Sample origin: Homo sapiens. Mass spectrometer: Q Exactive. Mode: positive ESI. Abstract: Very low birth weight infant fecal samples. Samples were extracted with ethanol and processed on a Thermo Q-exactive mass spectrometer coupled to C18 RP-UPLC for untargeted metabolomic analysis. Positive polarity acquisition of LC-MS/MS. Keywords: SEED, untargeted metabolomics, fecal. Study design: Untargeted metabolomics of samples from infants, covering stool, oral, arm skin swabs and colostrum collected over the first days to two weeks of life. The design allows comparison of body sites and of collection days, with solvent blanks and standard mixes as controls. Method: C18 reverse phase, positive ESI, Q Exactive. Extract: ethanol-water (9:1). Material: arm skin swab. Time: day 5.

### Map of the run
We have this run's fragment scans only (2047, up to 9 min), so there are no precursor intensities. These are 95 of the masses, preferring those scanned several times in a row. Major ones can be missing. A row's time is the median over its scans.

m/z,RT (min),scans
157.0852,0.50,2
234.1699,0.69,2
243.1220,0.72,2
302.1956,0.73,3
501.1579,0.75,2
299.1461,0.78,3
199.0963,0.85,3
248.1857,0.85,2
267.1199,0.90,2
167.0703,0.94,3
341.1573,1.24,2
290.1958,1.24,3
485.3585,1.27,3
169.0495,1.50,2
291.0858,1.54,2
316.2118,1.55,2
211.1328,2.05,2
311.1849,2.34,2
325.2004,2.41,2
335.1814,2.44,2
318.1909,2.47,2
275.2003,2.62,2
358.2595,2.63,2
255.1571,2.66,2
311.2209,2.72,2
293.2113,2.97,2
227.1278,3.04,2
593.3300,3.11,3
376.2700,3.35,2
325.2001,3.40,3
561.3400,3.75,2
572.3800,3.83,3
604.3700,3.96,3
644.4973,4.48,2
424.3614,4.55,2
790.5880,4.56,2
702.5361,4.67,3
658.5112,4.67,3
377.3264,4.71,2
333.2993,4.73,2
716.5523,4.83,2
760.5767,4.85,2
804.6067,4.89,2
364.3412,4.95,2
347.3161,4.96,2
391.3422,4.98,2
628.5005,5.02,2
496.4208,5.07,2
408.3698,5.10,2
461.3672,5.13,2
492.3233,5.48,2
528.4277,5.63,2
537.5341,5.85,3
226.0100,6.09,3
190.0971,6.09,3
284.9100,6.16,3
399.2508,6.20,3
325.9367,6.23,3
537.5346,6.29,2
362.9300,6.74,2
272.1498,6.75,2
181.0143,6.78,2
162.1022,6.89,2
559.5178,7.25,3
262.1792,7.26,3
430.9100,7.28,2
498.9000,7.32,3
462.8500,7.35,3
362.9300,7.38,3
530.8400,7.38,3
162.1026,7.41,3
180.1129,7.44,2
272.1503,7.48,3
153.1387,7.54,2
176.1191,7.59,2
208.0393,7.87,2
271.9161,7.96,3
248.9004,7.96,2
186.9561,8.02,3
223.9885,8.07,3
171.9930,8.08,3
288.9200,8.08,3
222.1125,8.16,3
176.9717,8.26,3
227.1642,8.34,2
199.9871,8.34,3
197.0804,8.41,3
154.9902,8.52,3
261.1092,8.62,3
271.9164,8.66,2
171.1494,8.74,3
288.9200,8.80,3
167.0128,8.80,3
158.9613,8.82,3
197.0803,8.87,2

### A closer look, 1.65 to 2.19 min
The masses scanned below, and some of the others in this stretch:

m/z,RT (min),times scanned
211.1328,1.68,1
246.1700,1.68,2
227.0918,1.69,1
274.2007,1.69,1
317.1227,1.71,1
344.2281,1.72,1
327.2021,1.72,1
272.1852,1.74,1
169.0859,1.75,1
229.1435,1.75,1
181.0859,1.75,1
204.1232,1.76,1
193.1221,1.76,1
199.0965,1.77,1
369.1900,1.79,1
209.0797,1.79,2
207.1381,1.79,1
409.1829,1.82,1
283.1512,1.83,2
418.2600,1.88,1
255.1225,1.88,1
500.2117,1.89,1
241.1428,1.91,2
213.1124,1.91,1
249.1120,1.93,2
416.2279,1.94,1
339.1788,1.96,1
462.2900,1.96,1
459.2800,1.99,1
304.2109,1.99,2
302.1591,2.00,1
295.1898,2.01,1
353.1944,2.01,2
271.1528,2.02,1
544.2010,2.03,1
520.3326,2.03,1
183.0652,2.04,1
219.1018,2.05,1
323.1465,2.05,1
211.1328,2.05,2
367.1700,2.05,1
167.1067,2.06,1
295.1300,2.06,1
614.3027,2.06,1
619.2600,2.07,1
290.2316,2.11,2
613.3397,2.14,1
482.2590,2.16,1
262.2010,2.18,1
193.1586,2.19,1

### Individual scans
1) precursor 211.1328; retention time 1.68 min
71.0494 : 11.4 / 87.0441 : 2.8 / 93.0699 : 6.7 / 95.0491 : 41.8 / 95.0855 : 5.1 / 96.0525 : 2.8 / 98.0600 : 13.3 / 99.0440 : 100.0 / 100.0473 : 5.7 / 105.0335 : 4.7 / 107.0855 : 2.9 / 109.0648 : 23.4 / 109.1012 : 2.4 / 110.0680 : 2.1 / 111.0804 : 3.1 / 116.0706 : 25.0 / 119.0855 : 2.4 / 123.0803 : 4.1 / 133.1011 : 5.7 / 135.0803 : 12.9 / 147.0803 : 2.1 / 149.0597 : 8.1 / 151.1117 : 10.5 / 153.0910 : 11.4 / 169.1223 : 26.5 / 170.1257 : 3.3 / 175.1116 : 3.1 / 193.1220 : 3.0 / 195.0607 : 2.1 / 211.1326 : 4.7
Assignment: The ion is C12H19O3+. Estimated probability 1.00.
Assigned peaks:
m/z 71.0494 C4H7O+ (C8H12O2 lost)
m/z 93.0699 C7H9+ (C5H10O3 lost)
m/z 95.0491 C6H7O+ (C6H12O2 lost)
m/z 95.0855 C7H11+ (C5H8O3 lost)
m/z 99.0440 C5H7O2+ (C7H12O lost)
m/z 105.0335 C7H5O+
m/z 109.0648 C7H9O+ (C5H10O2 lost)
m/z 133.1011 C10H13+ (C2H6O3 lost)
m/z 135.0803 C9H11O+ (C3H8O2 lost)
m/z 149.0597 C9H9O2+
m/z 151.1117 C10H15O+ (C2H4O2 lost)
m/z 153.0910 C9H13O2+ (C3H6O lost)
m/z 169.1223 C10H17O2+ (C2H2O lost)
m/z 211.1326 C12H19O3+ precursor

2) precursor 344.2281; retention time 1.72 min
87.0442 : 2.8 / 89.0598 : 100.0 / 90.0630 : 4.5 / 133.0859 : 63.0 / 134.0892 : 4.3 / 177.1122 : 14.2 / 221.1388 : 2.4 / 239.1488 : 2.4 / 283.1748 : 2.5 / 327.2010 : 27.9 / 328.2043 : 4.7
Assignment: C14H30O8, seen as [M+NH4]+; assigned to heptaethylene glycol, OCCOCCOCCOCCOCCOCCOCCO. Estimated probability 0.96.
Possible structures for C14H30O8 [M+NH4]+ (probability):
heptaethylene glycol, OCCOCCOCCOCCOCCOCCOCCO, p=96%
other, p=4%
Assigned peaks:
m/z 89.0598 C4H9O2+ (piece *CCOCCO)
m/z 133.0859 C6H13O3+ (piece *CCOCCOCCO)
m/z 177.1122 C8H17O4+ (piece *CCOCCOCCOCCO)
m/z 327.2010 C14H31O8+ (NH3 lost)

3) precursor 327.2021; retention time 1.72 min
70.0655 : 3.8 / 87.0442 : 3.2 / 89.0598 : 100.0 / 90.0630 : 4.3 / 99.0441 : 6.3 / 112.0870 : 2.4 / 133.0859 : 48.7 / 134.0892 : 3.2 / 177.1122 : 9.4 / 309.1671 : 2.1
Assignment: Appears at about the same time as scan 2, and the two masses fit one molecule, C14H30O8, as [M+NH4]+ there and [M+H]+ here. C14H30O8, seen as [M+H]+; assigned to heptaethylene glycol, OCCOCCOCCOCCOCCOCCOCCO. Estimated probability 0.99. Likely class: Organooxygen compounds.
Possible structures for C14H30O8 [M+H]+ (probability):
heptaethylene glycol, OCCOCCOCCOCCOCCOCCOCCO, p=99%
other, p=1%
Assigned peaks:
m/z 89.0598 C4H9O2+ (piece *CCOCCO)
m/z 99.0441 C5H7O2+
m/z 133.0859 C6H13O3+ (piece *CCOCCOCCO)
m/z 177.1122 C8H17O4+ (piece *CCOCCOCCOCCO)

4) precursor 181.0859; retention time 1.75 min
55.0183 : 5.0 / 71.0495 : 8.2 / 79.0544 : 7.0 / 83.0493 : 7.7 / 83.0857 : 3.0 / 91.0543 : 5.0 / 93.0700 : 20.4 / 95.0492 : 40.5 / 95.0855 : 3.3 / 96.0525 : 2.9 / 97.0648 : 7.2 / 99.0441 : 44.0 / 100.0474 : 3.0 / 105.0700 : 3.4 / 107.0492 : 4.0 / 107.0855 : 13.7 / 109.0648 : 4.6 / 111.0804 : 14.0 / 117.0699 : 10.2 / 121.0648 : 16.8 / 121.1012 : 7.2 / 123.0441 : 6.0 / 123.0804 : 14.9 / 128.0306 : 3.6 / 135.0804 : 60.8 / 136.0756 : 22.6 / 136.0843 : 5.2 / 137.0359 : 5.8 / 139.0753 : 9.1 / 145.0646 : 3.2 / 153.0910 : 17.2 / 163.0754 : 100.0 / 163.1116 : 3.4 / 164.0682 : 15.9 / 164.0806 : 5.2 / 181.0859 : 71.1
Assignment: The ion is C10H13O3+. Estimated probability 1.00.
Assigned peaks:
m/z 55.0183 C3H3O+ (C7H10O2 lost)
m/z 71.0495 C4H7O+ (C6H6O2 lost)
m/z 79.0544 C6H7+ (C4H6O3 lost)
m/z 83.0493 C5H7O+ (C5H6O2 lost)
m/z 91.0543 C7H7+ (C3H6O3 lost)
m/z 93.0700 C7H9+ (C3H4O3 lost)
m/z 95.0492 C6H7O+ (C4H6O2 lost)
m/z 97.0648 C6H9O+ (C4H4O2 lost)
m/z 99.0441 C5H7O2+ (C5H6O lost)
m/z 107.0855 C8H11+ (C2H2O3 lost)
m/z 109.0648 C7H9O+ (C3H4O2 lost)
m/z 111.0804 C7H11O+ (C3H2O2 lost)
m/z 117.0699 C9H9+ (CH2O2 + H2O lost)
m/z 121.0648 C8H9O+ (C2H4O2 lost)
m/z 123.0441 C7H7O2+ (C3H6O lost)
m/z 135.0804 C9H11O+ (CH2O2 lost)
m/z 139.0753 C8H11O2+ (C2H2O lost)
m/z 153.0910 C9H13O2+ (CO lost)
m/z 163.0754 C10H11O2+ (H2O lost)
m/z 181.0859 C10H13O3+ precursor

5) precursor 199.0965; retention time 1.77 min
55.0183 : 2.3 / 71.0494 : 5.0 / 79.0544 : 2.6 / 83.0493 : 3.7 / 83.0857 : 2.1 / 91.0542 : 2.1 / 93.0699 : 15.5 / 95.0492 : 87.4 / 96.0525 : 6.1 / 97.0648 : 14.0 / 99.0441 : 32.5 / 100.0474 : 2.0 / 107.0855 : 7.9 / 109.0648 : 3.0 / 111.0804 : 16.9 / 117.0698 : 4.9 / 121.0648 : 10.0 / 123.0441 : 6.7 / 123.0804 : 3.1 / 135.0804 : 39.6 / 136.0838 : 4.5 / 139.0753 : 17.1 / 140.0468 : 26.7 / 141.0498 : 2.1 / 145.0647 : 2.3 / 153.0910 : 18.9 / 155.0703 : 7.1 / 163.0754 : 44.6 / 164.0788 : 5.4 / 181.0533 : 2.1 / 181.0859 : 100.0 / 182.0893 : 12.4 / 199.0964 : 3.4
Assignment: The ion is C10H15O4+. Estimated probability 1.00.
Assigned peaks:
m/z 71.0494 C4H7O+ (C6H8O3 lost)
m/z 93.0699 C7H9+ (C3H6O4 lost)
m/z 95.0492 C6H7O+ (C4H8O3 lost)
m/z 97.0648 C6H9O+ (C4H6O3 lost)
m/z 99.0441 C5H7O2+ (C5H8O2 lost)
m/z 107.0855 C8H11+ (C2H4O4 lost)
m/z 111.0804 C7H11O+ (C3H4O3 lost)
m/z 117.0698 C9H9+
m/z 121.0648 C8H9O+ (C2H6O3 lost)
m/z 123.0441 C7H7O2+ (C3H8O2 lost)
m/z 135.0804 C9H11O+ (CH2O2 + H2O lost)
m/z 139.0753 C8H11O2+ (C2H4O2 lost)
m/z 140.0468 C7H8O3+•
m/z 153.0910 C9H13O2+ (CH2O2 lost)
m/z 155.0703 C8H11O3+ (C2H4O lost)
m/z 163.0754 C10H11O2+ (2 H2O lost)
m/z 181.0859 C10H13O3+ (H2O lost)
m/z 199.0964 C10H15O4+ precursor

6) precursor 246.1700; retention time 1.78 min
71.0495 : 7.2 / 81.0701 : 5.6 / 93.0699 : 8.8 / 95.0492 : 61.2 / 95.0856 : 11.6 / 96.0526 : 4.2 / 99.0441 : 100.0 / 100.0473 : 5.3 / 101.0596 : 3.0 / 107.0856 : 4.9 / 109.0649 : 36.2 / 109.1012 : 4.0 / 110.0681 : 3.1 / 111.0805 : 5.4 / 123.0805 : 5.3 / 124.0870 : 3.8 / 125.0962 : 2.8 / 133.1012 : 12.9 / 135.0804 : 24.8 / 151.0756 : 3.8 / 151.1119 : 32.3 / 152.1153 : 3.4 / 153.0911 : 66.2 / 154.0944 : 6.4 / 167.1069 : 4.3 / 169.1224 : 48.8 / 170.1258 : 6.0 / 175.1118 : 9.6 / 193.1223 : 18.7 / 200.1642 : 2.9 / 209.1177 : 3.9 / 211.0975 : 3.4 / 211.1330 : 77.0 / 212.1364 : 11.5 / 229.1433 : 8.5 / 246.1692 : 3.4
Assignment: The ion is C12H24NO4+. Estimated probability 1.00.
Assigned peaks:
m/z 71.0495 C4H7O+ (C8H17NO3 lost)
m/z 81.0701 C6H9+ (C6H15NO4 lost)
m/z 93.0699 C7H9+
m/z 95.0492 C6H7O+
m/z 95.0856 C7H11+ (C5H13NO4 lost)
m/z 99.0441 C5H7O2+ (C7H17NO2 lost)
m/z 107.0856 C8H11+
m/z 109.0649 C7H9O+
m/z 111.0805 C7H11O+ (C5H13NO3 lost)
m/z 133.1012 C10H13+
m/z 135.0804 C9H11O+
m/z 151.1119 C10H15O+
m/z 153.0911 C9H13O2+
m/z 167.1069 C10H15O2+
m/z 169.1224 C10H17O2+ (C2H7NO2 lost)
m/z 175.1118 C12H15O+
m/z 193.1223 C12H17O2+ (2 H2O + NH3 lost)
m/z 211.1330 C12H19O3+ (H2O + NH3 lost)
m/z 229.1433 C12H21O4+ (NH3 lost)
m/z 246.1692 C12H24NO4+ precursor

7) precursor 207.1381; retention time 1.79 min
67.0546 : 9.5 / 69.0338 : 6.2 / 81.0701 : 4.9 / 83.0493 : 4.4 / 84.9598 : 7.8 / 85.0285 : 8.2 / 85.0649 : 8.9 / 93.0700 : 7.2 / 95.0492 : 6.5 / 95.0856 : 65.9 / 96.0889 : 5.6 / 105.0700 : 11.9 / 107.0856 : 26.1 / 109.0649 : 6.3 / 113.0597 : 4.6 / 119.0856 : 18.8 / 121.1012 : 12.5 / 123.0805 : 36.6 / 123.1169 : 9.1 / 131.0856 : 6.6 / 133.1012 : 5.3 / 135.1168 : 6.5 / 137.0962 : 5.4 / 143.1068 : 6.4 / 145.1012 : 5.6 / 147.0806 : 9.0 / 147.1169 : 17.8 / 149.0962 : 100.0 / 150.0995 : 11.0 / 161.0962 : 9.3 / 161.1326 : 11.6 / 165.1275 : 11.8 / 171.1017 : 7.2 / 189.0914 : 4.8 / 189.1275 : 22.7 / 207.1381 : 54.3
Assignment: The ion is C13H19O2+. Estimated probability 1.00.
Assigned peaks:
m/z 67.0546 C5H7+ (C8H12O2 lost)
m/z 69.0338 C4H5O+ (C9H14O lost)
m/z 81.0701 C6H9+ (C7H10O2 lost)
m/z 83.0493 C5H7O+ (C8H12O lost)
m/z 85.0285 C4H5O2+ (C9H14 lost)
m/z 85.0649 C5H9O+ (C8H10O lost)
m/z 93.0700 C7H9+ (C6H10O2 lost)
m/z 95.0492 C6H7O+ (C7H12O lost)
m/z 95.0856 C7H11+ (C6H8O2 lost)
m/z 105.0700 C8H9+ (C5H10O2 lost)
m/z 107.0856 C8H11+ (C5H8O2 lost)
m/z 109.0649 C7H9O+ (C6H10O lost)
m/z 113.0597 C6H9O2+ (C7H10 lost)
m/z 119.0856 C9H11+ (C4H8O2 lost)
m/z 123.1169 C9H15+ (C4H4O2 lost)
m/z 131.0856 C10H11+ (C3H8O2 lost)
m/z 133.1012 C10H13+ (C3H6O2 lost)
m/z 135.1168 C10H15+ (C3H4O2 lost)
m/z 137.0962 C9H13O+ (C4H6O lost)
m/z 143.1068 C8H15O2+ (C5H4 lost)
m/z 145.1012 C11H13+ (C2H6O2 lost)
m/z 147.0806 C10H11O+ (C3H8O lost)
m/z 147.1169 C11H15+ (C2H4O2 lost)
m/z 149.0962 C10H13O+ (C3H6O lost)
m/z 161.0962 C11H13O+ (C2H6O lost)
m/z 161.1326 C12H17+ (CH2O2 lost)
m/z 165.1275 C11H17O+ (C2H2O lost)
m/z 189.1275 C13H17O+ (H2O lost)
m/z 207.1381 C13H19O2+ precursor

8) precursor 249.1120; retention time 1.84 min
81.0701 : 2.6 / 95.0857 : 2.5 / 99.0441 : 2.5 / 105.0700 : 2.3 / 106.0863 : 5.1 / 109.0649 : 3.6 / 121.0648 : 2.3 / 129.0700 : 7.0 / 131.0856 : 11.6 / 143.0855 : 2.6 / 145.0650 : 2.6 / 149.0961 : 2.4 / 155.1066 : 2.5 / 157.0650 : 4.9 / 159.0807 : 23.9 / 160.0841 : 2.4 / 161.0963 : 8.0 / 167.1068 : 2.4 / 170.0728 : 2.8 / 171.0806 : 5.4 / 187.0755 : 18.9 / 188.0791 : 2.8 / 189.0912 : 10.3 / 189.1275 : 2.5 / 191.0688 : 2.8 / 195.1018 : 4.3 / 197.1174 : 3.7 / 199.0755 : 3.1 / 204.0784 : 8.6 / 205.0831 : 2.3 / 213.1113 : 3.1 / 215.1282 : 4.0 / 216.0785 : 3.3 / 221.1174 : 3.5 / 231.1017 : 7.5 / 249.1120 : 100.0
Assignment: The ion is C14H17O4+. Estimated probability 1.00.
Assigned peaks:
m/z 81.0701 C6H9+ (C8H8O4 lost)
m/z 95.0857 C7H11+ (C7H6O4 lost)
m/z 99.0441 C5H7O2+ (C9H10O2 lost)
m/z 105.0700 C8H9+ (C6H8O4 lost)
m/z 109.0649 C7H9O+ (C7H8O3 lost)
m/z 121.0648 C8H9O+ (C6H8O3 lost)
m/z 129.0700 C10H9+ (C4H8O4 lost)
m/z 131.0856 C10H11+ (C4H6O4 lost)
m/z 143.0855 C11H11+ (C3H6O4 lost)
m/z 145.0650 C10H9O+ (C4H8O3 lost)
m/z 149.0961 C10H13O+ (C4H4O3 lost)
m/z 157.0650 C11H9O+ (C3H8O3 lost)
m/z 159.0807 C11H11O+ (C3H6O3 lost)
m/z 161.0963 C11H13O+ (C3H4O3 lost)
m/z 167.1068 C10H15O2+ (C4H2O2 lost)
m/z 170.0728 C12H10O+•
m/z 171.0806 C12H11O+ (C2H6O3 lost)
m/z 187.0755 C12H11O2+ (C2H6O2 lost)
m/z 189.0912 C12H13O2+ (C2H4O2 lost)
m/z 195.1018 C11H15O3+ (C3H2O lost)
m/z 199.0755 C13H11O2+
m/z 204.0784 C12H12O3+•
m/z 216.0785 C13H12O3+•
m/z 221.1174 C13H17O3+ (CO lost)
m/z 231.1017 C14H15O3+ (H2O lost)
m/z 249.1120 C14H17O4+ precursor

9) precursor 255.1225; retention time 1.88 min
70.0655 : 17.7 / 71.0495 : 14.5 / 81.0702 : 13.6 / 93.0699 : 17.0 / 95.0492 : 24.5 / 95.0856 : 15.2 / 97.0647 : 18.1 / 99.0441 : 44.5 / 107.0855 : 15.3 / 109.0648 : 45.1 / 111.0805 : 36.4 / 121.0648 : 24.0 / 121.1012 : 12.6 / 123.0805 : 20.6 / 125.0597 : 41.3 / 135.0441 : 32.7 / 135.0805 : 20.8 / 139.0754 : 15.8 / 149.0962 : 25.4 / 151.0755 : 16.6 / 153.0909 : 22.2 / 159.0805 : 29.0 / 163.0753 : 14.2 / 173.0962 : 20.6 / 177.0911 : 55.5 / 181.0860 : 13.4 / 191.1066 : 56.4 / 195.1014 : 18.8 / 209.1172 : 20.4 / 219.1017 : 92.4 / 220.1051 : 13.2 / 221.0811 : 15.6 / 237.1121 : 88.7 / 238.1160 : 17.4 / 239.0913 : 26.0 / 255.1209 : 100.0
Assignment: Ion C13H19O5+; neutral C13H18O5, RDBE 5; structure open.
Assigned peaks:
m/z 71.0495 C4H7O+ (C9H12O4 lost)
m/z 81.0702 C6H9+ (C7H10O5 lost)
m/z 93.0699 C7H9+ (C6H10O5 lost)
m/z 95.0492 C6H7O+ (C7H12O4 lost)
m/z 95.0856 C7H11+ (C6H8O5 lost)
m/z 97.0647 C6H9O+ (C7H10O4 lost)
m/z 99.0441 C5H7O2+ (C8H12O3 lost)
m/z 107.0855 C8H11+ (C5H8O5 lost)
m/z 109.0648 C7H9O+ (C6H10O4 lost)
m/z 111.0805 C7H11O+ (C6H8O4 lost)
m/z 121.0648 C8H9O+ (C5H10O4 lost)
m/z 125.0597 C7H9O2+ (C6H10O3 lost)
m/z 135.0441 C8H7O2+ (C5H12O3 lost)
m/z 135.0805 C9H11O+ (C4H8O4 lost)
m/z 139.0754 C8H11O2+ (C5H8O3 lost)
m/z 149.0962 C10H13O+ (C3H6O4 lost)
m/z 151.0755 C9H11O2+ (C4H8O3 lost)
m/z 153.0909 C9H13O2+ (C4H6O3 lost)
m/z 159.0805 C11H11O+
m/z 163.0753 C10H11O2+ (C3H8O3 lost)
m/z 173.0962 C12H13O+
m/z 177.0911 C11H13O2+ (C2H6O3 lost)
m/z 181.0860 C10H13O3+ (C3H6O2 lost)
m/z 191.1066 C12H15O2+ (CH2O2 + H2O lost)
m/z 195.1014 C11H15O3+ (C2H4O2 lost)
m/z 209.1172 C12H17O3+ (CH2O2 lost)
m/z 219.1017 C13H15O3+ (2 H2O lost)
m/z 221.0811 C12H13O4+
m/z 237.1121 C13H17O4+ (H2O lost)
m/z 239.0913 C12H15O5+ (CH4 lost)
m/z 255.1209 C13H19O5+ precursor

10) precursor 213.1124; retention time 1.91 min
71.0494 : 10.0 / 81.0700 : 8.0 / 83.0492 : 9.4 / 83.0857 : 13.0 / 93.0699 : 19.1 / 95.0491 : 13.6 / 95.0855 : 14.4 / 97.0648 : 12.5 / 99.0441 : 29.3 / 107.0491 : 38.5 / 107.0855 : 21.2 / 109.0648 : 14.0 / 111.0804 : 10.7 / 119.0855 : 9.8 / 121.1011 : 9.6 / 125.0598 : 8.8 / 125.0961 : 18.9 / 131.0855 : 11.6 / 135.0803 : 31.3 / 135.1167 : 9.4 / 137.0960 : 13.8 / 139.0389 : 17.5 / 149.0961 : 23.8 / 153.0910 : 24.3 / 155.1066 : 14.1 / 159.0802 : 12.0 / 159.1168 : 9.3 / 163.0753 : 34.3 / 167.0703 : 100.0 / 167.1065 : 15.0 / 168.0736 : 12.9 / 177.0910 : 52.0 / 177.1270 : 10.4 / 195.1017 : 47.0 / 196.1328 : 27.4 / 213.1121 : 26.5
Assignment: The ion is C11H17O4+. Estimated probability 1.00.
Assigned peaks:
m/z 71.0494 C4H7O+ (C7H10O3 lost)
m/z 81.0700 C6H9+ (C5H8O4 lost)
m/z 83.0492 C5H7O+ (C6H10O3 lost)
m/z 83.0857 C6H11+ (C5H6O4 lost)
m/z 93.0699 C7H9+ (C4H8O4 lost)
m/z 95.0491 C6H7O+ (C5H10O3 lost)
m/z 95.0855 C7H11+ (C4H6O4 lost)
m/z 97.0648 C6H9O+ (C5H8O3 lost)
m/z 99.0441 C5H7O2+ (C6H10O2 lost)
m/z 107.0491 C7H7O+ (C4H10O3 lost)
m/z 107.0855 C8H11+ (C3H6O4 lost)
m/z 109.0648 C7H9O+ (C4H8O3 lost)
m/z 111.0804 C7H11O+ (C4H6O3 lost)
m/z 119.0855 C9H11+ (C2H6O4 lost)
m/z 125.0598 C7H9O2+ (C4H8O2 lost)
m/z 131.0855 C10H11+
m/z 135.0803 C9H11O+ (C2H6O3 lost)
m/z 135.1167 C10H15+ (CH2O4 lost)
m/z 137.0960 C9H13O+ (C2H4O3 lost)
m/z 139.0389 C7H7O3+ (C4H10O lost)
m/z 149.0961 C10H13O+ (CH2O2 + H2O lost)
m/z 153.0910 C9H13O2+ (C2H4O2 lost)
m/z 155.1066 C9H15O2+ (C2H2O2 lost)
m/z 159.0802 C11H11O+ (3 H2O lost)
m/z 163.0753 C10H11O2+
m/z 167.0703 C9H11O3+ (C2H6O lost)
m/z 167.1065 C10H15O2+ (CH2O2 lost)
m/z 177.0910 C11H13O2+ (2 H2O lost)
m/z 195.1017 C11H15O3+ (H2O lost)
m/z 213.1121 C11H17O4+ precursor

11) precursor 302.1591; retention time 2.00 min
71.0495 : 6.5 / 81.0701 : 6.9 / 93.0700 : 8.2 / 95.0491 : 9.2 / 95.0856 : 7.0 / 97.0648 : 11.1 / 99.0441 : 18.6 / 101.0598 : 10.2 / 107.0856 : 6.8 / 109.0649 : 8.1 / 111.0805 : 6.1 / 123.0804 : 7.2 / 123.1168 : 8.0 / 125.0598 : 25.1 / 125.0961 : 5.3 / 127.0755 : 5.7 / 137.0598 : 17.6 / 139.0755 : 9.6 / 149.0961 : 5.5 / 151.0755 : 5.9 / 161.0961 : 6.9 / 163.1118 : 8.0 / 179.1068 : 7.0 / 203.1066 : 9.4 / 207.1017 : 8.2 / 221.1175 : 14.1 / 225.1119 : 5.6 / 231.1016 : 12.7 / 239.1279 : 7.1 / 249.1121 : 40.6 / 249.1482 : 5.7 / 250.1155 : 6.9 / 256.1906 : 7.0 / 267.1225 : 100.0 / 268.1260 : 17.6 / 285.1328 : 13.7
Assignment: Ion C14H24NO6+, likely [M+NH4]+ of C14H20O6; structure open. Estimated probability 0.99.
Assigned peaks:
m/z 71.0495 C4H7O+
m/z 81.0701 C6H9+
m/z 93.0700 C7H9+
m/z 95.0491 C6H7O+
m/z 95.0856 C7H11+
m/z 97.0648 C6H9O+
m/z 99.0441 C5H7O2+
m/z 101.0598 C5H9O2+
m/z 107.0856 C8H11+ (C6H13NO6 lost)
m/z 109.0649 C7H9O+ (C7H15NO5 lost)
m/z 111.0805 C7H11O+ (C7H13NO5 lost)
m/z 123.1168 C9H15+ (C5H9NO6 lost)
m/z 125.0598 C7H9O2+ (C7H15NO4 lost)
m/z 127.0755 C7H11O2+ (C7H13NO4 lost)
m/z 137.0598 C8H9O2+ (C6H15NO4 lost)
m/z 139.0755 C8H11O2+ (C6H13NO4 lost)
m/z 149.0961 C10H13O+ (C4H11NO5 lost)
m/z 151.0755 C9H11O2+ (C5H13NO4 lost)
m/z 161.0961 C11H13O+
m/z 163.1118 C11H15O+ (C3H9NO5 lost)
m/z 179.1068 C11H15O2+ (C3H9NO4 lost)
m/z 203.1066 C13H15O2+
m/z 207.1017 C12H15O3+
m/z 221.1175 C13H17O3+
m/z 225.1119 C12H17O4+ (C2H7NO2 lost)
m/z 231.1016 C14H15O3+
m/z 239.1279 C13H19O4+ (CH5NO2 lost)
m/z 249.1121 C14H17O4+ (2 H2O + NH3 lost)
m/z 267.1225 C14H19O5+ (H2O + NH3 lost)
m/z 285.1328 C14H21O6+ (NH3 lost)

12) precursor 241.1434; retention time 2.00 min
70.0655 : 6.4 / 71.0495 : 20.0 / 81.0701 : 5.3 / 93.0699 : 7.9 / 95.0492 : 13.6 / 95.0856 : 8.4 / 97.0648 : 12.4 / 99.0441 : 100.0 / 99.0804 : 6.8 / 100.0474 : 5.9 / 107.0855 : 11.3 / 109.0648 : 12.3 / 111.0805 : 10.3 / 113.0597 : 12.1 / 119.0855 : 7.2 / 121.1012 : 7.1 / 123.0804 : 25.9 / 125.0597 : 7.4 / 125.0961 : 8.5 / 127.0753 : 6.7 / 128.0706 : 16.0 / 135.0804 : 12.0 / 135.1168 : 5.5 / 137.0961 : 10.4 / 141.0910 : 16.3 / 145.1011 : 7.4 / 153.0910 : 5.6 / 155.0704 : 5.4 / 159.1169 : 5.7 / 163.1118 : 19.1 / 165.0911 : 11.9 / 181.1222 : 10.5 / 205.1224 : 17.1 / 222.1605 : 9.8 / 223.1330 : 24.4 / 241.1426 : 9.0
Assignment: The ion is C13H21O4+. Estimated probability 0.99.
Possible structures for C13H20O4 [M+H]+ (probability):
tridecane-2,5,8,11-tetrone, CCC(=O)CCC(=O)CCC(=O)CCC(C)=O, p=10%
tridecane-2,5,8,12-tetrone, CC(=O)CCCC(=O)CCC(=O)CCC(C)=O, p=6%
tridecane-2,5,9,12-tetrone, CC(=O)CCC(=O)CCCC(=O)CCC(C)=O, p=6%
other, p=78%
Assigned peaks:
m/z 71.0495 C4H7O+ (C9H14O3 lost)
m/z 81.0701 C6H9+ (C7H12O4 lost)
m/z 93.0699 C7H9+ (C6H12O4 lost)
m/z 95.0492 C6H7O+ (C7H14O3 lost)
m/z 95.0856 C7H11+ (C6H10O4 lost)
m/z 97.0648 C6H9O+ (C7H12O3 lost)
m/z 99.0441 C5H7O2+ (C8H14O2 lost)
m/z 99.0804 C6H11O+ (C7H10O3 lost)
m/z 107.0855 C8H11+ (C5H10O4 lost)
m/z 109.0648 C7H9O+ (C6H12O3 lost)
m/z 111.0805 C7H11O+ (C6H10O3 lost)
m/z 113.0597 C6H9O2+ (C7H12O2 lost)
m/z 119.0855 C9H11+ (C4H10O4 lost)
m/z 125.0597 C7H9O2+ (C6H12O2 lost)
m/z 127.0753 C7H11O2+ (C6H10O2 lost)
m/z 135.0804 C9H11O+ (C4H10O3 lost)
m/z 135.1168 C10H15+ (C3H6O4 lost)
m/z 137.0961 C9H13O+ (C4H8O3 lost)
m/z 141.0910 C8H13O2+ (C5H8O2 lost)
m/z 145.1011 C11H13+
m/z 153.0910 C9H13O2+ (C4H8O2 lost)
m/z 155.0704 C8H11O3+ (C5H10O lost)
m/z 159.1169 C12H15+
m/z 163.1118 C11H15O+ (C2H6O3 lost)
m/z 165.0911 C10H13O2+ (C3H8O2 lost)
m/z 181.1222 C11H17O2+ (C2H4O2 lost)
m/z 205.1224 C13H17O2+ (2 H2O lost)
m/z 223.1330 C13H19O3+ (H2O lost)
m/z 241.1426 C13H21O4+ precursor

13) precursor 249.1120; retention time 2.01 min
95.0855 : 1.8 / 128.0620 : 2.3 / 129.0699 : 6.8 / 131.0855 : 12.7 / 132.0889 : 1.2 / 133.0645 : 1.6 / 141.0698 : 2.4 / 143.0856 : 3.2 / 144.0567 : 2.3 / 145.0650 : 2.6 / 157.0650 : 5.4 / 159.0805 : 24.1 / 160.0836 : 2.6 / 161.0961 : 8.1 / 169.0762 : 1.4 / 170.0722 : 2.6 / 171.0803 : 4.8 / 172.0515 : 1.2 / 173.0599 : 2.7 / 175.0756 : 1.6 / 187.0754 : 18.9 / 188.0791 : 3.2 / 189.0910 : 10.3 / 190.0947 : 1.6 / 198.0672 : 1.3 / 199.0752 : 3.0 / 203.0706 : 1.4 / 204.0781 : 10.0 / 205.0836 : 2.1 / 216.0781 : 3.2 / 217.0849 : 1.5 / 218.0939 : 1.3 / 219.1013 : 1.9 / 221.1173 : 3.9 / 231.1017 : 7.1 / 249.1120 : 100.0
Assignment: The ion is C14H17O4+. Estimated probability 1.00.
Assigned peaks:
m/z 95.0855 C7H11+ (C7H6O4 lost)
m/z 129.0699 C10H9+ (C4H8O4 lost)
m/z 131.0855 C10H11+ (C4H6O4 lost)
m/z 133.0645 C9H9O+ (C5H8O3 lost)
m/z 141.0698 C11H9+ (C3H8O4 lost)
m/z 143.0856 C11H11+ (C3H6O4 lost)
m/z 145.0650 C10H9O+ (C4H8O3 lost)
m/z 157.0650 C11H9O+ (C3H8O3 lost)
m/z 159.0805 C11H11O+ (C3H6O3 lost)
m/z 161.0961 C11H13O+ (C3H4O3 lost)
m/z 170.0722 C12H10O+•
m/z 171.0803 C12H11O+ (C2H6O3 lost)
m/z 173.0599 C11H9O2+ (C3H8O2 lost)
m/z 175.0756 C11H11O2+ (C3H6O2 lost)
m/z 187.0754 C12H11O2+ (C2H6O2 lost)
m/z 189.0910 C12H13O2+ (C2H4O2 lost)
m/z 199.0752 C13H11O2+
m/z 203.0706 C12H11O3+ (C2H6O lost)
m/z 204.0781 C12H12O3+•
m/z 216.0781 C13H12O3+•
m/z 217.0849 C13H13O3+ (CH4O lost)
m/z 219.1013 C13H15O3+ (CH2O lost)
m/z 221.1173 C13H17O3+ (CO lost)
m/z 231.1017 C14H15O3+ (H2O lost)
m/z 249.1120 C14H17O4+ precursor

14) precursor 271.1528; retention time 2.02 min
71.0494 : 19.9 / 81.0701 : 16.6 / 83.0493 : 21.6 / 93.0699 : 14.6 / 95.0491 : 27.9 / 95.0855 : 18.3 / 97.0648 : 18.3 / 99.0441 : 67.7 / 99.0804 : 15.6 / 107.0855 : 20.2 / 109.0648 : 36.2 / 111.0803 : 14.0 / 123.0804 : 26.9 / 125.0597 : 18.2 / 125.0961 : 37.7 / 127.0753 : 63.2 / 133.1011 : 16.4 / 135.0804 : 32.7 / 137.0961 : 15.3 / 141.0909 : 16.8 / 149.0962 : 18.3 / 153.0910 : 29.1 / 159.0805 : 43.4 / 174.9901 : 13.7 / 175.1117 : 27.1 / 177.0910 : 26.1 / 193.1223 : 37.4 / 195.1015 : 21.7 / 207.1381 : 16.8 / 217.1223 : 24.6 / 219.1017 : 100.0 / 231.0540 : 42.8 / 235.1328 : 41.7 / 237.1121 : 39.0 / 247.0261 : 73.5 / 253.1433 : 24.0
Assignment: The ion is C14H23O5+. This ion alone may not settle the call. Estimated probability 0.95.
Assigned peaks:
m/z 71.0494 C4H7O+
m/z 81.0701 C6H9+ (C8H14O5 lost)
m/z 83.0493 C5H7O+ (C9H16O4 lost)
m/z 93.0699 C7H9+ (C7H14O5 lost)
m/z 95.0491 C6H7O+ (C8H16O4 lost)
m/z 95.0855 C7H11+ (C7H12O5 lost)
m/z 97.0648 C6H9O+ (C8H14O4 lost)
m/z 99.0441 C5H7O2+ (C9H16O3 lost)
m/z 99.0804 C6H11O+ (C8H12O4 lost)
m/z 107.0855 C8H11+ (C6H12O5 lost)
m/z 109.0648 C7H9O+ (C7H14O4 lost)
m/z 111.0803 C7H11O+ (C7H12O4 lost)
m/z 125.0597 C7H9O2+ (C7H14O3 lost)
m/z 127.0753 C7H11O2+ (C7H12O3 lost)
m/z 133.1011 C10H13+ (C4H10O5 lost)
m/z 135.0804 C9H11O+ (C5H12O4 lost)
m/z 137.0961 C9H13O+ (C5H10O4 lost)
m/z 141.0909 C8H13O2+ (C6H10O3 lost)
m/z 149.0962 C10H13O+ (C4H10O4 lost)
m/z 153.0910 C9H13O2+ (C5H10O3 lost)
m/z 159.0805 C11H11O+
m/z 175.1117 C12H15O+
m/z 177.0910 C11H13O2+
m/z 193.1223 C12H17O2+ (C2H6O3 lost)
m/z 195.1015 C11H15O3+ (C3H8O2 lost)
m/z 207.1381 C13H19O2+ (CH2O2 + H2O lost)
m/z 217.1223 C14H17O2+ (3 H2O lost)
m/z 219.1017 C13H15O3+
m/z 235.1328 C14H19O3+ (2 H2O lost)
m/z 237.1121 C13H17O4+
m/z 253.1433 C14H21O4+ (H2O lost)

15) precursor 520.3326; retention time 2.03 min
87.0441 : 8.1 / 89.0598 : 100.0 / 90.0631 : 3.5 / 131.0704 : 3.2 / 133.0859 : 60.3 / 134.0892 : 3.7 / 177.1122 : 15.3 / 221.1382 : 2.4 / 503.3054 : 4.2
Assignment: Level 2: undecaethylene glycol | C22H46O12 | [M+NH4]+ | OCCOCCOCCOCCOCCOCCOCCOCCOCCOCCOCCO. Class: Organooxygen compounds.
Assigned peaks:
m/z 87.0441 C4H7O2+
m/z 89.0598 C4H9O2+ (piece *CCOCCO)
m/z 131.0704 C6H11O3+
m/z 133.0859 C6H13O3+ (piece *CCOCCOCCO)
m/z 177.1122 C8H17O4+ (piece *CCOCCOCCOCCO)
m/z 221.1382 C10H21O5+ (piece *CCOCCOCCOCCOCCO)
m/z 503.3054 C22H47O12+ (NH3 lost)

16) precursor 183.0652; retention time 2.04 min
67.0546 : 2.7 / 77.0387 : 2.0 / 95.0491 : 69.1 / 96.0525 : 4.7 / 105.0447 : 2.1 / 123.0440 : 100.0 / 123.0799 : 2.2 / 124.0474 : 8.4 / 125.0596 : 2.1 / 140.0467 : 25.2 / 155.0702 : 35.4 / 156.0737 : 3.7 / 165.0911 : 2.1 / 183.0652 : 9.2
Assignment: Ion C9H11O4+, likely [M+H]+ of C9H10O4; structure open. Estimated probability 0.97.
Possible structures for C9H10O4 [M+H]+ (probability):
Syringaldehyde, COc1cc(C=O)cc(OC)c1O, p=29%
5-hydroxy-2,4-dimethoxybenzaldehyde, COc1cc(OC)c(C=O)cc1O, p=3%
4-hydroxy-2,5-dimethoxybenzaldehyde, COc1cc(C=O)c(OC)cc1O, p=3%
other, p=65%
Assigned peaks:
m/z 95.0491 C6H7O+ (C3H4O3 lost)
m/z 123.0440 C7H7O2+ (C2H4O2 lost)
m/z 140.0467 C7H8O3+•
m/z 155.0702 C8H11O3+ (CO lost)
m/z 183.0652 C9H11O4+ precursor

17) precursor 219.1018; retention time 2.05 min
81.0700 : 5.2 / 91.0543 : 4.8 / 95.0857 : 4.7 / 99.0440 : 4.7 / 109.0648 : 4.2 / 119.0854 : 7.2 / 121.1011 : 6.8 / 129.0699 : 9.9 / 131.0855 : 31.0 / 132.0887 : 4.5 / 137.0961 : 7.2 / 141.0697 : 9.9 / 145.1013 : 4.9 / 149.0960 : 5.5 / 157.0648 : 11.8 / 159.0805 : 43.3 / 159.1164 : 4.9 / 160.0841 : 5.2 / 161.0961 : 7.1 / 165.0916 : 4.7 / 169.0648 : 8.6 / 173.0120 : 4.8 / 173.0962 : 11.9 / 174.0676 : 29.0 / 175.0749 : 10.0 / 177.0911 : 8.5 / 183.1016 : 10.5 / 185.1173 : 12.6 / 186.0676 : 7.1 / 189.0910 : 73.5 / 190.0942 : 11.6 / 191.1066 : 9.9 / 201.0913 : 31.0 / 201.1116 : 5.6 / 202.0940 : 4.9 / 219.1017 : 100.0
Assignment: The ion is C13H15O3+. Estimated probability 1.00.
Assigned peaks:
m/z 81.0700 C6H9+ (C7H6O3 lost)
m/z 91.0543 C7H7+ (C6H8O3 lost)
m/z 95.0857 C7H11+ (C6H4O3 lost)
m/z 99.0440 C5H7O2+ (C8H8O lost)
m/z 109.0648 C7H9O+ (C6H6O2 lost)
m/z 119.0854 C9H11+ (C4H4O3 lost)
m/z 129.0699 C10H9+ (C3H6O3 lost)
m/z 131.0855 C10H11+ (C3H4O3 lost)
m/z 137.0961 C9H13O+ (C4H2O2 lost)
m/z 141.0697 C11H9+ (C2H6O3 lost)
m/z 145.1013 C11H13+ (C2H2O3 lost)
m/z 149.0960 C10H13O+ (C3H2O2 lost)
m/z 157.0648 C11H9O+ (C2H6O2 lost)
m/z 159.0805 C11H11O+ (C2H4O2 lost)
m/z 161.0961 C11H13O+ (C2H2O2 lost)
m/z 165.0916 C10H13O2+ (C3H2O lost)
m/z 169.0648 C12H9O+
m/z 173.0962 C12H13O+ (CH2O2 lost)
m/z 174.0676 C11H10O2+•
m/z 175.0749 C11H11O2+ (C2H4O lost)
m/z 177.0911 C11H13O2+ (C2H2O lost)
m/z 189.0910 C12H13O2+ (CH2O lost)
m/z 191.1066 C12H15O2+ (CO lost)
m/z 201.0913 C13H13O2+ (H2O lost)
m/z 219.1017 C13H15O3+ precursor

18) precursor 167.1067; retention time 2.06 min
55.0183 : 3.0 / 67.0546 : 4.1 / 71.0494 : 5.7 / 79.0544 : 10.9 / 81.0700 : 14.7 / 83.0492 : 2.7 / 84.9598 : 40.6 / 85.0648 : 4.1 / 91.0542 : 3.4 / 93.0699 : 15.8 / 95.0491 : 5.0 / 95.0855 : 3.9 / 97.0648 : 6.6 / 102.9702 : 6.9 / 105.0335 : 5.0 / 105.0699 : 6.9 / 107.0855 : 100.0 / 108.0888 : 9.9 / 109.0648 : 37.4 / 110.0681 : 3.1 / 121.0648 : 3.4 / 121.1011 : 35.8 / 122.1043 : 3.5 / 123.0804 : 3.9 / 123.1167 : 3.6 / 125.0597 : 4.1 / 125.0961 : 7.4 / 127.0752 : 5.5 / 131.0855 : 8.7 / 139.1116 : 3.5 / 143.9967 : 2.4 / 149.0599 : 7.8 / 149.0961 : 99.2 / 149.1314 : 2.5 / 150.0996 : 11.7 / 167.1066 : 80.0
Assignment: The ion is C10H15O2+. May be an in-source fragment. Estimated probability 1.00.
Assigned peaks:
m/z 67.0546 C5H7+ (C5H8O2 lost)
m/z 71.0494 C4H7O+ (C6H8O lost)
m/z 79.0544 C6H7+ (C4H8O2 lost)
m/z 81.0700 C6H9+ (C4H6O2 lost)
m/z 85.0648 C5H9O+ (C5H6O lost)
m/z 93.0699 C7H9+ (C3H6O2 lost)
m/z 95.0491 C6H7O+ (C4H8O lost)
m/z 97.0648 C6H9O+ (C4H6O lost)
m/z 105.0335 C7H5O+
m/z 105.0699 C8H9+ (C2H6O2 lost)
m/z 107.0855 C8H11+ (C2H4O2 lost)
m/z 109.0648 C7H9O+ (C3H6O lost)
m/z 125.0597 C7H9O2+ (C3H6 lost)
m/z 127.0752 C7H11O2+ (C3H4 lost)
m/z 131.0855 C10H11+ (2 H2O lost)
m/z 149.0961 C10H13O+ (H2O lost)
m/z 167.1066 C10H15O2+ precursor

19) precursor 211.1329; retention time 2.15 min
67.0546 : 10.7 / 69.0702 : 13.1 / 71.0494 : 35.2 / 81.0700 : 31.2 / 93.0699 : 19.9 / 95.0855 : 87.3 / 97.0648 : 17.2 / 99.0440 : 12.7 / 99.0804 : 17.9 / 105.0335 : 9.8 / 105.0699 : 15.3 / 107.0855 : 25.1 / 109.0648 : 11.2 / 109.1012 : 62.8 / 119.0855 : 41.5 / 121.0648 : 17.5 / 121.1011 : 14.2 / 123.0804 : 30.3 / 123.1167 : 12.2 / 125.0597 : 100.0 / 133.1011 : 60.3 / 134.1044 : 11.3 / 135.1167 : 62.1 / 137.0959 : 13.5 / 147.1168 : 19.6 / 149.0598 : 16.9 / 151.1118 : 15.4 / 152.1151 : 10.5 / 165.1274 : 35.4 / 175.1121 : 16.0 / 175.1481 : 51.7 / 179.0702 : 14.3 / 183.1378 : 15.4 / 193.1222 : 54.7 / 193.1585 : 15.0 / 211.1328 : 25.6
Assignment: The ion is C12H19O3+. Estimated probability 1.00.
Assigned peaks:
m/z 67.0546 C5H7+ (C7H12O3 lost)
m/z 69.0702 C5H9+ (C7H10O3 lost)
m/z 71.0494 C4H7O+ (C8H12O2 lost)
m/z 81.0700 C6H9+ (C6H10O3 lost)
m/z 93.0699 C7H9+ (C5H10O3 lost)
m/z 95.0855 C7H11+ (C5H8O3 lost)
m/z 97.0648 C6H9O+ (C6H10O2 lost)
m/z 99.0440 C5H7O2+ (C7H12O lost)
m/z 99.0804 C6H11O+ (C6H8O2 lost)
m/z 105.0335 C7H5O+
m/z 105.0699 C8H9+ (C4H10O3 lost)
m/z 107.0855 C8H11+ (C4H8O3 lost)
m/z 109.0648 C7H9O+ (C5H10O2 lost)
m/z 109.1012 C8H13+ (C4H6O3 lost)
m/z 119.0855 C9H11+ (C3H8O3 lost)
m/z 121.0648 C8H9O+ (C4H10O2 lost)
m/z 123.1167 C9H15+ (C3H4O3 lost)
m/z 125.0597 C7H9O2+ (C5H10O lost)
m/z 133.1011 C10H13+ (C2H6O3 lost)
m/z 135.1167 C10H15+ (C2H4O3 lost)
m/z 137.0959 C9H13O+ (C3H6O2 lost)
m/z 147.1168 C11H15+ (CH2O2 + H2O lost)
m/z 149.0598 C9H9O2+
m/z 151.1118 C10H15O+ (C2H4O2 lost)
m/z 165.1274 C11H17O+ (CH2O2 lost)
m/z 175.1121 C12H15O+ (2 H2O lost)
m/z 183.1378 C11H19O2+ (CO lost)
m/z 193.1222 C12H17O2+ (H2O lost)
m/z 211.1328 C12H19O3+ precursor

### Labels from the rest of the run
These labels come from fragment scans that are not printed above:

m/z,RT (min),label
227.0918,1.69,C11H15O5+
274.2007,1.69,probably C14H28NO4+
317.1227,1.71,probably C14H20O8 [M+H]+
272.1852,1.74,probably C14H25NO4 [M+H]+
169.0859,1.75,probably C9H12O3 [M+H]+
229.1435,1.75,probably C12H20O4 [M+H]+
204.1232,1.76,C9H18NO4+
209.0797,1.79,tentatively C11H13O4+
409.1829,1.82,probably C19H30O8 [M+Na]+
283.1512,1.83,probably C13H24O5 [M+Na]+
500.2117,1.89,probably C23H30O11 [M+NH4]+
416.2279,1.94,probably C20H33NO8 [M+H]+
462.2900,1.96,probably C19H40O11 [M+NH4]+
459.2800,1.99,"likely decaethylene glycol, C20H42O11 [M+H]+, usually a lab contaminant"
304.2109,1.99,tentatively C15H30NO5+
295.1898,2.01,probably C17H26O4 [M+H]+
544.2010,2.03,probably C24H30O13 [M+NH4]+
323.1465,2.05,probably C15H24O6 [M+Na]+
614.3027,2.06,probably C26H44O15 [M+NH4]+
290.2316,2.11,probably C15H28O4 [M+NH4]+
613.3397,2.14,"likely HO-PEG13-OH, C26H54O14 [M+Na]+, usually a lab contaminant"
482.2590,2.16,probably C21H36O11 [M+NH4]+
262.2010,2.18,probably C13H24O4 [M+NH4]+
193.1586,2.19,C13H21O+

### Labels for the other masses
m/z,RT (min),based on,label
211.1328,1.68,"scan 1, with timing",probably [M+H-H2O]+ of the molecule that gives 229.1435 (C12H20O4)
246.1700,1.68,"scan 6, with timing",probably [M+NH4]+ of the molecule that gives 229.1435 (C12H20O4)
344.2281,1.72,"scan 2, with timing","probably [M+NH4]+ of the molecule that gives 327.2021 (heptaethylene glycol), usually a lab contaminant"
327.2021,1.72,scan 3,"heptaethylene glycol, C14H30O8 [M+H]+, usually a lab contaminant"
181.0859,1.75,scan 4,C10H13O3+
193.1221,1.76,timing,probably [M+H-2H2O]+ of the molecule that gives 229.1435 (C12H20O4)
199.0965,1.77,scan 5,C10H15O4+
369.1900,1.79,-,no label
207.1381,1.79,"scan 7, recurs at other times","C13H19O2+ (perhaps background, or a peak's tail)"
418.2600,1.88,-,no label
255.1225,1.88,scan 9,C13H19O5+
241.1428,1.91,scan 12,C13H21O4+
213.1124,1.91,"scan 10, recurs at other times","C11H17O4+ (perhaps background, or a peak's tail)"
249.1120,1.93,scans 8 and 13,C14H17O4+
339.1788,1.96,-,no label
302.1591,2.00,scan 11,probably C14H20O6 [M+NH4]+
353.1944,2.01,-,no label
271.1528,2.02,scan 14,probably C14H23O5+
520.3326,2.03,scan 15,"putatively undecaethylene glycol, C22H46O12 [M+NH4]+, usually a lab contaminant"
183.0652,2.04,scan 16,probably C9H10O4 [M+H]+
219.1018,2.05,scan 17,C13H15O3+
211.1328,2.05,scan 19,C12H19O3+
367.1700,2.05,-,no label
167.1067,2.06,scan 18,C10H15O2+
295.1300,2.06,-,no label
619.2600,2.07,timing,probably [M+Na]+ of the molecule that gives 614.3027 (C26H44O15)

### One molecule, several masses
- At 1.72 min, 2 masses probably come from one molecule, heptaethylene glycol (C14H30O8), usually a lab contaminant: 327.2021 [M+H]+ and 344.2281 [M+NH4]+.
- At 1.75 min, 4 masses probably come from one molecule, C12H20O4: 229.1435 [M+H]+, 246.1700 [M+NH4]+, 211.1328 [M+H-H2O]+ and 193.1221 [M+H-2H2O]+.
- At 2.06 min, 2 masses probably come from one molecule, C26H44O15: 614.3027 [M+NH4]+ and 619.2600 [M+Na]+.